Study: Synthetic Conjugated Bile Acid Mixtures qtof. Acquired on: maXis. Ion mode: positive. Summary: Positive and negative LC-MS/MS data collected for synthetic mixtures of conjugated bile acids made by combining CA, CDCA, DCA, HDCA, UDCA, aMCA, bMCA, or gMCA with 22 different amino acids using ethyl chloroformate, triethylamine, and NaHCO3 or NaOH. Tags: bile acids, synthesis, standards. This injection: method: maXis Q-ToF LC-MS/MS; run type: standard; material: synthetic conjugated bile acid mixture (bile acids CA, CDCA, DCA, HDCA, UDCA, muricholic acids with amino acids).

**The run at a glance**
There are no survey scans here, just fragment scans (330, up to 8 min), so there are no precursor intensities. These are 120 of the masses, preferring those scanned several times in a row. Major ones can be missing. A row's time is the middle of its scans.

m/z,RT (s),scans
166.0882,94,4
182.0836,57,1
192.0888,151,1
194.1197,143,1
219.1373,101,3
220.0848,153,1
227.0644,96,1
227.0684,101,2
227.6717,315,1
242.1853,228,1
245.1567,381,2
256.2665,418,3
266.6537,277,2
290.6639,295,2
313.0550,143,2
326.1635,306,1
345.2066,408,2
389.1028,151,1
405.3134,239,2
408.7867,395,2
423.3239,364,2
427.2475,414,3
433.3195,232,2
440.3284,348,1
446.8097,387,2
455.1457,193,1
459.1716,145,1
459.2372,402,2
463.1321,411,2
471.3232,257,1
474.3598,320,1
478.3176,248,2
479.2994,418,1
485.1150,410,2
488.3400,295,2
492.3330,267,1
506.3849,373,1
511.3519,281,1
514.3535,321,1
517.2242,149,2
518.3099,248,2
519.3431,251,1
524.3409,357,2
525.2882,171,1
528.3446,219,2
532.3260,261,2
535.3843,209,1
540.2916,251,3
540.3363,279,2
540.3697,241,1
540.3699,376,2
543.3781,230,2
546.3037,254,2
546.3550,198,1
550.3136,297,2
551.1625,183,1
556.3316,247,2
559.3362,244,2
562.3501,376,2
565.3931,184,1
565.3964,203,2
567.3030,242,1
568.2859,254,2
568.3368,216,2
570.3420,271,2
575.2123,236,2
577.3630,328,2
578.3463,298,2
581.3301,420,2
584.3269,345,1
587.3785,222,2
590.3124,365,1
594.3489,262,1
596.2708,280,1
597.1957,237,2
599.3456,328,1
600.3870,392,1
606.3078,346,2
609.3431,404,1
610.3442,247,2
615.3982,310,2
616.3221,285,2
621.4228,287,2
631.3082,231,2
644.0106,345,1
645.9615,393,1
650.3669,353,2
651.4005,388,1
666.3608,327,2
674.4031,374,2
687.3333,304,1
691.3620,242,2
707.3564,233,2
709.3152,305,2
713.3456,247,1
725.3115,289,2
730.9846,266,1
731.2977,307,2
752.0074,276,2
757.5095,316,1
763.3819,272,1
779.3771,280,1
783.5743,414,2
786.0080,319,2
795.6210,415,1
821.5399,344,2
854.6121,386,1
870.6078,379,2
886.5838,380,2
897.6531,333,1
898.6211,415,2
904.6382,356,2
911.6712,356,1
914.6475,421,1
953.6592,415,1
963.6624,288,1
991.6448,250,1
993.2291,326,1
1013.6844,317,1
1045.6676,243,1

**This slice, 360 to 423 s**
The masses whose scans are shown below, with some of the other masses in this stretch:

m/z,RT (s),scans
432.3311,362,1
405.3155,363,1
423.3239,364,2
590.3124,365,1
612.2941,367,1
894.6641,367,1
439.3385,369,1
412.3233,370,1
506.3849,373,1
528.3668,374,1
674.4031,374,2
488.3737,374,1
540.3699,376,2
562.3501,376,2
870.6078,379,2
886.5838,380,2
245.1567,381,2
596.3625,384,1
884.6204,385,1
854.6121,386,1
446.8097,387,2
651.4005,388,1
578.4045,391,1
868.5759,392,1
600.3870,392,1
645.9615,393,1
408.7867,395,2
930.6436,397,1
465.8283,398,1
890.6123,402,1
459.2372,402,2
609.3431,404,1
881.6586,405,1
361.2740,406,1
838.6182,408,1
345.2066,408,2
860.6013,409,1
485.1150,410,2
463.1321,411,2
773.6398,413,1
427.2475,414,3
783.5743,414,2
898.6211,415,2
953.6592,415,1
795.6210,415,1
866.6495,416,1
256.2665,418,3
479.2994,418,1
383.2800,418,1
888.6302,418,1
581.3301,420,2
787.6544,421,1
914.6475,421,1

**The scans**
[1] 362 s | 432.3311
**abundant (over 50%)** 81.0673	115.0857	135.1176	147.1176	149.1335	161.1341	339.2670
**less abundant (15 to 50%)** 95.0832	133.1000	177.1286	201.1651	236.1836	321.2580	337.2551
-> Small ions: 149.1335 C11H17+, 147.1176 C11H15+, 135.1176 C10H15+.

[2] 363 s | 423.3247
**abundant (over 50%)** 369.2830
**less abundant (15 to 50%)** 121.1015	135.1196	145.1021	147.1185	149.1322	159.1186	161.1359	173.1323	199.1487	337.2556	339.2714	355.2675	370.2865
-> Small ions: 145.1021 C11H13+, 121.1015 C9H13+.

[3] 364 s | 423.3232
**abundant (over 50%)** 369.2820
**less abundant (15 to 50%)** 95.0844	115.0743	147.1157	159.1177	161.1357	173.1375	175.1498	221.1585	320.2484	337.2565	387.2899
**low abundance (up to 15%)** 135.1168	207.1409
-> Small ions: 159.1177 C12H15+, 135.1168 C10H15+.

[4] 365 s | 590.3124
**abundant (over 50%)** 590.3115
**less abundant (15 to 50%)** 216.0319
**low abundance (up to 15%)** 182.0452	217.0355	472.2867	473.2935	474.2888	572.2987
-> C30H49NNaO7S+; most likely C30H49NO7S as [M+Na]+. No structure assigned.
Peak assignments:
  182.0452 C8H8NO4+
  216.0319 C6H11NNaO4S+
  590.3115 C30H49NNaO7S+ (precursor)

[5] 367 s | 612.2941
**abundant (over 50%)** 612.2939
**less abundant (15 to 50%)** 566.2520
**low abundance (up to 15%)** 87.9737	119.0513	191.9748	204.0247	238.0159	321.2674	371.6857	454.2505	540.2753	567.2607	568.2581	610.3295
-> Comes out with scan 4, and the two masses fit one molecule, C30H49NO7S, as [M+Na]+ there and [M+2Na-H]+ here. Without that clue: Precursor loses C2H6O to 566.2520.

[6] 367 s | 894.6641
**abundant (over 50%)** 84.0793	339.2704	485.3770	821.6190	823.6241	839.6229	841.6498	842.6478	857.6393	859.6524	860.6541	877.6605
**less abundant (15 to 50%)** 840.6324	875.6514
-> Precursor loses 3 H2O to 840.6324.

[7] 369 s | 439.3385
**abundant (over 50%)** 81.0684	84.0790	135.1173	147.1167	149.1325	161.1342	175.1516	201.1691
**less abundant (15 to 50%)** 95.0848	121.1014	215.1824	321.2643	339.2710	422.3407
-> Small ions: 149.1325 C11H17+, 147.1167 C11H15+, 135.1173 C10H15+, 121.1014 C9H13+.

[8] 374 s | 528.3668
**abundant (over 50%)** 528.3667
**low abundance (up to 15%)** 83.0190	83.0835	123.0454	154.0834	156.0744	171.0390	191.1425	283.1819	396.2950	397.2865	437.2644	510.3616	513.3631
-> The ion is C30H51NNaO5+. Another ion of the same compound would help confirm this.

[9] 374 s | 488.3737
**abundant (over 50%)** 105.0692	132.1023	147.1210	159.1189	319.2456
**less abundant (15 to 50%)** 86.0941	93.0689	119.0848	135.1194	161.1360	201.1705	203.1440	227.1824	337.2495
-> The ion is C30H50NO4+.

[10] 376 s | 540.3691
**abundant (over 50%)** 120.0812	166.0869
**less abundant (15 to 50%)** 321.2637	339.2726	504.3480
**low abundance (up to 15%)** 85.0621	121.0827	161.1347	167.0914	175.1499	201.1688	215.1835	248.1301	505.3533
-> [M+H]+ of C33H49NO5: Phe-DCA, CC(CCC(=O)NC(Cc1ccccc1)C(=O)O)C1CCC2C3CCC4CC(O)CCC4(C)C3CC(O)C12C, or an isomer much like it. Likely class: Steroids and steroid derivatives.
Candidates for C33H49NO5 [M+H]+, with the chance of each:
  Phe-DCA, CC(CCC(=O)NC(Cc1ccccc1)C(=O)O)C1CCC2C3CCC4CC(O)CCC4(C)C3CC(O)C12C: 49%
  Phenylalanine conjugated chenodeoxycholic acid, CC(CCC(=O)NC(Cc1ccccc1)C(=O)O)C1CCC2C3C(O)CC4CC(O)CCC4(C)C3CCC12C: 4%
  none of these: 47%
Peak assignments:
  120.0812 C8H10N+
  166.0869 C9H12NO2+
  175.1499 C13H19+
  248.1301 C14H18NO3+
  321.2637 C17H37O5+
  504.3480 C33H46NO3+

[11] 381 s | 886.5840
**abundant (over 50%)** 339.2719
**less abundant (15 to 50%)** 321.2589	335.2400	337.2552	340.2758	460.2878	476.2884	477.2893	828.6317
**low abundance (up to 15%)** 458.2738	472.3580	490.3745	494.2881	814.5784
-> Tentative composition C47H85NO12P+.
Peak assignments:
  321.2589 C24H33+
  335.2400 C24H31O+
  337.2552 C24H33O+
  460.2878 C30H38NO3+
  476.2884 C23H42NO9+
  490.3745 C26H52NO7+
  494.2881 C23H45NO8P+
  814.5784 C45H83O10P+•

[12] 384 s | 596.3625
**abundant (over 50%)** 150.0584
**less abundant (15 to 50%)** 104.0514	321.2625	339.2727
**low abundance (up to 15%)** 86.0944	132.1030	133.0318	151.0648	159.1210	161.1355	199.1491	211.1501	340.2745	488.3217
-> Small ions: 132.1030 C6H14NO2+. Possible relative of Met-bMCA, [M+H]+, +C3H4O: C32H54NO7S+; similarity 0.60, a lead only.

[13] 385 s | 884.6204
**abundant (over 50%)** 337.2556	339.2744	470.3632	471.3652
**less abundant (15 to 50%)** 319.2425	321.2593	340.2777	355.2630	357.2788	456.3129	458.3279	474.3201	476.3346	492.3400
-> No annotation.

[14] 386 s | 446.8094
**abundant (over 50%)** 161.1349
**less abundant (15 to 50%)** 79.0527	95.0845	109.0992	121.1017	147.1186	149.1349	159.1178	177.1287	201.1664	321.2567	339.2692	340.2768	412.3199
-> Small ions: 159.1178 C12H15+, 121.1017 C9H13+.

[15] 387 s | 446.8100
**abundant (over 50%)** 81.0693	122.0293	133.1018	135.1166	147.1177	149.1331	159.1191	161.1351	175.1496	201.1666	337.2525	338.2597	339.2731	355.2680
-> Small ions: 149.1331 C11H17+, 147.1177 C11H15+, 135.1166 C10H15+, 133.1018 C10H13+.

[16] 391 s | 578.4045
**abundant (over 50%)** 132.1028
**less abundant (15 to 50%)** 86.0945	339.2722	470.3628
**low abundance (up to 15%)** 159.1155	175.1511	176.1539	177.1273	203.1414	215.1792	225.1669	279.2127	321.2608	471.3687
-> Small ions: 132.1028 C6H14NO2+.

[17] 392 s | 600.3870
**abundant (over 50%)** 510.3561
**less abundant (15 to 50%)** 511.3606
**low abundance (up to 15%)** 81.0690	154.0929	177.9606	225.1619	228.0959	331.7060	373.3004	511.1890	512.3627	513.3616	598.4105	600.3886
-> Tentative formulas, best first: C30H54N3O9+, score 0.10.

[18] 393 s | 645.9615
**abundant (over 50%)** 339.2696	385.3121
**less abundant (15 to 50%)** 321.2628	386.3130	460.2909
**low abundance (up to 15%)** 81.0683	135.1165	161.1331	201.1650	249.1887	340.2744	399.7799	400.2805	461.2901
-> Small ions: 161.1331 C12H17+.

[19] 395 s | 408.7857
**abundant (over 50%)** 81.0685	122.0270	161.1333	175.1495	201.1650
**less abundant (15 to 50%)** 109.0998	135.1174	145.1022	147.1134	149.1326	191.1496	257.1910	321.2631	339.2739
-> Small ions: 161.1333 C12H17+, 149.1326 C11H17+, 147.1134 C6H15N2O2+, 145.1022 C11H13+, 135.1174 C10H15+.

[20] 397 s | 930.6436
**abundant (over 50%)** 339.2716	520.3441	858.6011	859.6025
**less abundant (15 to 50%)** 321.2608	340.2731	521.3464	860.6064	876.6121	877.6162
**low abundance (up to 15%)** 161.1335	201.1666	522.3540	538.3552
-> Tentative composition C50H93NO12P+.
Peak assignments:
  161.1335 C12H17+
  321.2608 C24H33+
  520.3441 C26H51NO7P+
  538.3552 C26H53NO8P+
  877.6162 C47H90O12P+

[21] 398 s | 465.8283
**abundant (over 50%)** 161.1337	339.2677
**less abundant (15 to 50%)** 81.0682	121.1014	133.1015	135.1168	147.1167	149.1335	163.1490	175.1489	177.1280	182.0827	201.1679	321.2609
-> Small ions: 163.1490 C12H19+, 161.1337 C12H17+, 149.1335 C11H17+, 147.1167 C11H15+, 135.1168 C10H15+, 133.1015 C10H13+, 121.1014 C9H13+.

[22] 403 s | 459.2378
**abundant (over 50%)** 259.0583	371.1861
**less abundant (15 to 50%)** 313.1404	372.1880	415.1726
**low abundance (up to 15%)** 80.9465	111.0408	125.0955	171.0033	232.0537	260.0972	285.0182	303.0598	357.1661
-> Tentative composition C24H36NaO7+. A better scan would help confirm this.
Peak assignments:
  259.0583 C12H12NaO5+
  415.1726 C21H28NaO7+

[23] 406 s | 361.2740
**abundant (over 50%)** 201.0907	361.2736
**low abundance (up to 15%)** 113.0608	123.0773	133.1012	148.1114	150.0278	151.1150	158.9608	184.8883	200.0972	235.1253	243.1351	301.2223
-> Small ions: 133.1012 C10H13+, 113.0608 C6H9O2+.

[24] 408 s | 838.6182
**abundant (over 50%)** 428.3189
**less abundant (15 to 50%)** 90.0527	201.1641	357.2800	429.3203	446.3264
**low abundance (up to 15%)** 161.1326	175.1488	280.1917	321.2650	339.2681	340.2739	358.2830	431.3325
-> Small ions: 161.1326 C12H17+.

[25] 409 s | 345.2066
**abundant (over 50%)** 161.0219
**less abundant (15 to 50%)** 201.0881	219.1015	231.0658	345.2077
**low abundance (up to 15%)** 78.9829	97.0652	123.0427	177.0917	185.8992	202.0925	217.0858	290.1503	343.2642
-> Tentative composition C21H29O4+.

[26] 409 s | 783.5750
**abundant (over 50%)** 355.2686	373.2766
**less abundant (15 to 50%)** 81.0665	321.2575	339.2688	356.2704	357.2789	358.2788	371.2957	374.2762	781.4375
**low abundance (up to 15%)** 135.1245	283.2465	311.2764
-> Tentative composition C48H79O8+. A better scan would help confirm this.

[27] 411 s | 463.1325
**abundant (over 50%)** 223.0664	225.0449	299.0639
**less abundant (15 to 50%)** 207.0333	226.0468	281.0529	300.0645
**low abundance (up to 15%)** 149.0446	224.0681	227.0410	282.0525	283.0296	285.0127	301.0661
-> Unassigned.

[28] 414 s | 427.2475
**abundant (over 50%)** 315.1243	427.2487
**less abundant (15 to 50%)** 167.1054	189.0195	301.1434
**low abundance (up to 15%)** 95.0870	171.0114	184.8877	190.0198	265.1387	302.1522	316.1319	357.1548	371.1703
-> Tentative composition C24H36NaO5+. A better scan would help confirm this.
Candidates for C24H36O5 [M+Na]+, with the chance of each:
  2-O-octanoyl 1-O-octyl benzene-1,2-dicarboxylate, CCCCCCCCOC(=O)c1ccccc1C(=O)OC(=O)CCCCCCC: 16%
  none of these: 84%
Peak assignments:
  167.1054 C8H16NaO2+
  427.2487 C24H36NaO5+ (precursor)

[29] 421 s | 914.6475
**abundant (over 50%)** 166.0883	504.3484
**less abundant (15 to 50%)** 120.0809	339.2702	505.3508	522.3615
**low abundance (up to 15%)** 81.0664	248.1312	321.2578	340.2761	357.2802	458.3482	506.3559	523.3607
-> Small ions: 120.0809 C8H10N+. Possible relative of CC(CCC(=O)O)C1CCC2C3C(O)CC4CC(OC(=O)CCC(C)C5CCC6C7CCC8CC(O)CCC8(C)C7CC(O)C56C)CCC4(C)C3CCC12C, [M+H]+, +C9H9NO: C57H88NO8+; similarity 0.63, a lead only.

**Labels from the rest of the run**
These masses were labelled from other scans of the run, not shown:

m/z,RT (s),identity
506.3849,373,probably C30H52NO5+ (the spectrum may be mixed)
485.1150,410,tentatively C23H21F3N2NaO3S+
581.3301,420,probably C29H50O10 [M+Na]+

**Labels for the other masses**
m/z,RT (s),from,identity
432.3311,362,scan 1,unknown
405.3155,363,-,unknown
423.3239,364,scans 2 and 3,unknown
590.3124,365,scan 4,probably C30H49NO7S [M+Na]+
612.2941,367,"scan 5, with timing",probably [M+2Na-H]+ of the molecule that gives 590.3124 (C30H49NO7S)
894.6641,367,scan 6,unknown
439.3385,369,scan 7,unknown
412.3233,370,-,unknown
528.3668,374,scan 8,probably C30H51NNaO5+
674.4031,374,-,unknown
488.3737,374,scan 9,probably C30H50NO4+
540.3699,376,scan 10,"Phe-DCA or an isomer, C33H49NO5 [M+H]+"
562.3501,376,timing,probably [M+Na]+ of the molecule that gives 540.3699 (Phe-DCA or an isomer)
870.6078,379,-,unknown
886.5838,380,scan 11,tentatively C47H85NO12P+
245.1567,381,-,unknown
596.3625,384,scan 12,unknown
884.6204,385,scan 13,unknown
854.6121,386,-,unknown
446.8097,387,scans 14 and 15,unknown
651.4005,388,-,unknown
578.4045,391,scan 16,unknown
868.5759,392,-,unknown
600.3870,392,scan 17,unknown
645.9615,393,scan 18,unknown
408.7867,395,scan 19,unknown
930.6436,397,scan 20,tentatively C50H93NO12P+
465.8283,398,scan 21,unknown
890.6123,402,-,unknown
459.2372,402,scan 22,tentatively C24H36NaO7+
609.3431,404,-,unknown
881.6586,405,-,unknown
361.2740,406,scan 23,unknown
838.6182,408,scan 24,unknown
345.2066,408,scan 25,tentatively C21H29O4+
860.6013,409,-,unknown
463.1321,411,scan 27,unknown
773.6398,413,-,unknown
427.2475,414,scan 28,tentatively C24H36NaO5+
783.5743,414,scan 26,tentatively C48H79O8+
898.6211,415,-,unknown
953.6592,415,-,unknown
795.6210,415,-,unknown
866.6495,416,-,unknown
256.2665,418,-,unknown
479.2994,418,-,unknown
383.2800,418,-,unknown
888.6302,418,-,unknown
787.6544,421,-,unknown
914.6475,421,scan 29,unknown

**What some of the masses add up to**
- At 365 s, 2 masses probably come from one molecule, C30H49NO7S: 590.3124 [M+Na]+ and 612.2941 [M+2Na-H]+.
- At 376 s, 2 masses probably come from one molecule, Phe-DCA or an isomer (C33H49NO5): 540.3699 [M+H]+ and 562.3501 [M+Na]+.